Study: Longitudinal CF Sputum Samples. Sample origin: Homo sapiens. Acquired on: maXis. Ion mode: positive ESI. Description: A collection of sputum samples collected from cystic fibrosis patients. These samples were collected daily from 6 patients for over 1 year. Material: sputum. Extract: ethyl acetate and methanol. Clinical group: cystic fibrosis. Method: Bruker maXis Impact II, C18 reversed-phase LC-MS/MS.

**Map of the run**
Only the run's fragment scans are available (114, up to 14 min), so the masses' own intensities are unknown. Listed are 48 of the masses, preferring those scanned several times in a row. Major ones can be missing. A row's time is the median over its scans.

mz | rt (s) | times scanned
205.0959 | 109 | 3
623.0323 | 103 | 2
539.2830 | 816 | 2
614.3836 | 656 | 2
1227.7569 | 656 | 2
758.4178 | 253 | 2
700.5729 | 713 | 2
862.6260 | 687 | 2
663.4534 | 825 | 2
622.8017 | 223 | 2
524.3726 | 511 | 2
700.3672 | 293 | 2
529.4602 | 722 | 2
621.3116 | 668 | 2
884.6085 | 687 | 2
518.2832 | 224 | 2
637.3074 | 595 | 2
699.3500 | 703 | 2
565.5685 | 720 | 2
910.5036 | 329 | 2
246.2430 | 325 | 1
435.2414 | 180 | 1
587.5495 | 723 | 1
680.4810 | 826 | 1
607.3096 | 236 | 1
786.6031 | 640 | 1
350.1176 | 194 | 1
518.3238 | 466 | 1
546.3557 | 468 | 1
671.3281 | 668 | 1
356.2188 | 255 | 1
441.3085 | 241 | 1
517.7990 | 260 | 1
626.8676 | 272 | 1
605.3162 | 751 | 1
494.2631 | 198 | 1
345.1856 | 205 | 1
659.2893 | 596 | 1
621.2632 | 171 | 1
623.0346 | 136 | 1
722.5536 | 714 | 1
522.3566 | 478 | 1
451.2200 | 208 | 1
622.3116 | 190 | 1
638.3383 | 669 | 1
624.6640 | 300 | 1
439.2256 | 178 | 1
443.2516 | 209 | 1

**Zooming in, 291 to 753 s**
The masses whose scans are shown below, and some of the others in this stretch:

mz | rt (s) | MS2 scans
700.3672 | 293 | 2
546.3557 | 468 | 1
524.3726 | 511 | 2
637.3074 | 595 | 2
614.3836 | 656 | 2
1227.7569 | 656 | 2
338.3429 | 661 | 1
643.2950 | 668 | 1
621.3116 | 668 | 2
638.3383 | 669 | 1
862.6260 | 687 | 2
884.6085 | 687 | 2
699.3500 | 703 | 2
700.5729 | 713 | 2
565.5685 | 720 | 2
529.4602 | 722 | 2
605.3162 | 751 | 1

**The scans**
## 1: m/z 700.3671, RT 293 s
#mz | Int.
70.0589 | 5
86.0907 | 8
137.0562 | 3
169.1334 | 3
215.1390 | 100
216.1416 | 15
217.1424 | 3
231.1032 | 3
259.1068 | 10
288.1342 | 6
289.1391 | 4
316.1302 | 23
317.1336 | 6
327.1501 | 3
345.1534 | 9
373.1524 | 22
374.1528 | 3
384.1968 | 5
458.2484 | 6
Best ion formula, uncertain: C34H50N7O9+. Confidence 0.59.
Candidates for C34H49N7O9 [M+H]+, with the chance of each: CCC(C)C(NC(=O)CNC(=O)CNC(=O)C(Cc1ccccc1)NC(=O)C1CCC(=O)N1)C(=O)N1CCCC1C(=O)NC(C(=O)O)C(C)C (in silico) 11%; CC(C)CC(NC(=O)CNC(=O)CNC(=O)C(Cc1ccccc1)NC(=O)C1CCC(=O)N1)C(=O)N1CCCC1C(=O)NC(C(=O)O)C(C)C (in silico) 3%; other 86%
Peaks: m/z 288.1342 C15H18N3O3+; m/z 259.1068 C14H15N2O3+; m/z 215.1390 C10H19N2O3+

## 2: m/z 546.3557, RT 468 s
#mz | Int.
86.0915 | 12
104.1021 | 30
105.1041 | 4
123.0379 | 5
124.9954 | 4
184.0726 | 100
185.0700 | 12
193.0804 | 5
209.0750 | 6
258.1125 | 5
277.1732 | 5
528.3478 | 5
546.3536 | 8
Ion C28H53NO7P+, likely [M+H]+ of C28H52NO7P; structure open. Confidence 0.72. Class: Glycerophospholipids.
Peaks: m/z 546.3536 C28H53NO7P+ precursor; m/z 528.3478 C28H51NO6P+ loss of H2O; m/z 258.1125 C15H16NO3+; m/z 184.0726 C5H15NO4P+

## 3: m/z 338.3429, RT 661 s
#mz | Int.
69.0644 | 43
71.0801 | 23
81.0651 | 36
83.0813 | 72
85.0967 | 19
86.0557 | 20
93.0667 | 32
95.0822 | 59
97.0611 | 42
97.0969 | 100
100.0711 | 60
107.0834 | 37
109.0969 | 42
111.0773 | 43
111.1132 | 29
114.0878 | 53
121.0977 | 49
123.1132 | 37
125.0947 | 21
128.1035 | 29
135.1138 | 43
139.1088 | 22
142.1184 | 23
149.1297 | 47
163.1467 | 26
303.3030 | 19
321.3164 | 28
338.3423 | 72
The ion is C22H44NO+. This scan alone may not settle the call. Much of the strong signal is not assigned to this ion.

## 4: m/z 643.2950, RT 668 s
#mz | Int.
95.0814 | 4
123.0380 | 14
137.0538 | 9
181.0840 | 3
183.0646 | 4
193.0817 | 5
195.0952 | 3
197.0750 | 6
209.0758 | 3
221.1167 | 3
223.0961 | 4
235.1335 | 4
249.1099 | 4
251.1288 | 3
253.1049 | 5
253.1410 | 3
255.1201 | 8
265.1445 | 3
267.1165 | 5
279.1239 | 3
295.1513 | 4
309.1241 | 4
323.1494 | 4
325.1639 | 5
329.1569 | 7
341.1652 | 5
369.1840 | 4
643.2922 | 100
Ion C33H50NaO7P2+, likely [M+Na]+ of C33H50O7P2; structure open. Another ion of the same compound would help confirm this. Confidence 0.90.
Peaks: m/z 643.2922 C33H50NaO7P2+ precursor; m/z 267.1165 C21H15+; m/z 221.1167 C13H17O3+; m/z 193.0817 C9H14NaO3+; m/z 183.0646 C9H11O4+

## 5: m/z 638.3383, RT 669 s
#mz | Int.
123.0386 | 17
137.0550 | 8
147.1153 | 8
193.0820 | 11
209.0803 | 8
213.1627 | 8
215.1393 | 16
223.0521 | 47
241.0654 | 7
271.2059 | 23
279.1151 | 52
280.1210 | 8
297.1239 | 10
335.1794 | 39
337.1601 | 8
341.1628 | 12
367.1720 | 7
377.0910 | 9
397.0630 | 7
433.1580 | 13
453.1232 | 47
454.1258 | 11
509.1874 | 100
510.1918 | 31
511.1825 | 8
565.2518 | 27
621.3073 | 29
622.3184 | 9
Elutes with scan 4, and together they fit one molecule, C33H50O7P2, as [M+Na]+ there and [M+NH4]+ here. [M+NH4]+ of C33H50O7P2; best candidate, uncertain: CC(C)(C)c1ccc(OP2OCC3(CO2)COP(=O)(Oc2ccc(C(C)(C)C)cc2C(C)(C)C)OC3)c(C(C)(C)C)c1. Confidence 0.51.
Candidates for C33H50O7P2 [M+NH4]+, with the chance of each: CC(C)(C)c1ccc(OP2OCC3(CO2)COP(=O)(Oc2ccc(C(C)(C)C)cc2C(C)(C)C)OC3)c(C(C)(C)C)c1 51%; other 49%
Peaks: m/z 621.3073 C33H51O7P2+ loss of NH3; m/z 509.1874 C25H35O7P2+ loss of C8H19N; m/z 453.1232 C21H27O7P2+ loss of C12H27N; m/z 377.0910 C15H23O7P2+; m/z 337.1601 C25H21O+; m/z 335.1794 C26H23+; m/z 271.2059 C19H27O+; m/z 213.1627 C16H21+; m/z 209.0803 C11H13O4+; m/z 147.1153 C11H15+

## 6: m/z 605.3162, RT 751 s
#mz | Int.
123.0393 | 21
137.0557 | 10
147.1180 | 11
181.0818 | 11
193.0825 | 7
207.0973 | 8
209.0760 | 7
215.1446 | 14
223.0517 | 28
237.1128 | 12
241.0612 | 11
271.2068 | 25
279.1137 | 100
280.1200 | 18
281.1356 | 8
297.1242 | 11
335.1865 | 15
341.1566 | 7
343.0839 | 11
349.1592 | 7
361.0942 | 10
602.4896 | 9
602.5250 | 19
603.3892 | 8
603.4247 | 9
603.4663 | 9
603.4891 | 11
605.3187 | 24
[M+H]+ of C33H50O6P2; best candidate, uncertain: Bis (2,4-di-tert-butylphenyl) pentaerythritol diphosphite, CC(C)(C)c1ccc(OP2OCC3(CO2)COP(Oc2ccc(C(C)(C)C)cc2C(C)(C)C)OC3)c(C(C)(C)C)c1.

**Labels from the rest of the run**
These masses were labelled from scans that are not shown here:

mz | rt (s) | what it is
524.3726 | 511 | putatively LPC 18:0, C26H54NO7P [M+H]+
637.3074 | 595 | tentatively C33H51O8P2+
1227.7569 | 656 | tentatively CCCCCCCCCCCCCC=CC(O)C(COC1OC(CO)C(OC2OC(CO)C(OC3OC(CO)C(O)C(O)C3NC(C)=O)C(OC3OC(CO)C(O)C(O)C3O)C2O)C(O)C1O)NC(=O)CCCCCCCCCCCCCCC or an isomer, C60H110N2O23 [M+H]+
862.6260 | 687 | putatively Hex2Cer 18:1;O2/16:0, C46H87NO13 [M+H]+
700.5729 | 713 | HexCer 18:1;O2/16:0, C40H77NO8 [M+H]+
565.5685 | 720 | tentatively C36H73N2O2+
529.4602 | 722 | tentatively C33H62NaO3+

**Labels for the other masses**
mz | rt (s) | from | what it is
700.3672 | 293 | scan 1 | tentatively C34H50N7O9+
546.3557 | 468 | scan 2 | probably C28H52NO7P [M+H]+
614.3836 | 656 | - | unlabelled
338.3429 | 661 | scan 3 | probably C22H44NO+ (the spectrum may be mixed)
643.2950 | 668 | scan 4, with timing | probably [M+Na]+ of the molecule that gives 638.3383 (C33H50O7P2), usually a lab contaminant
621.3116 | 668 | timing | probably [M+H]+ of the molecule that gives 638.3383 (C33H50O7P2), usually a lab contaminant
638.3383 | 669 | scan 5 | tentatively CC(C)(C)c1ccc(OP2OCC3(CO2)COP(=O)(Oc2ccc(C(C)(C)C)cc2C(C)(C)C)OC3)c(C(C)(C)C)c1, C33H50O7P2 [M+NH4]+, usually a lab contaminant
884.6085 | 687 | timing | probably [M+Na]+ of the molecule that gives 862.6260 (putatively Hex2Cer 18:1;O2/16:0)
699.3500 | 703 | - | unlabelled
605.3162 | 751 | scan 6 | tentatively Bis (2,4-di-tert-butylphenyl) pentaerythritol diphosphite, C33H50O6P2 [M+H]+, usually a lab contaminant

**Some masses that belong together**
- At 669 s, 3 masses probably come from one molecule, tentatively CC(C)(C)c1ccc(OP2OCC3(CO2)COP(=O)(Oc2ccc(C(C)(C)C)cc2C(C)(C)C)OC3)c(C(C)(C)C)c1 (C33H50O7P2), usually a lab contaminant: 638.3383 [M+NH4]+, 621.3116 [M+H]+ and 643.2950 [M+Na]+.
- At 687 s, 2 masses probably come from one molecule, putatively Hex2Cer 18:1;O2/16:0 (C46H87NO13): 862.6260 [M+H]+ and 884.6085 [M+Na]+.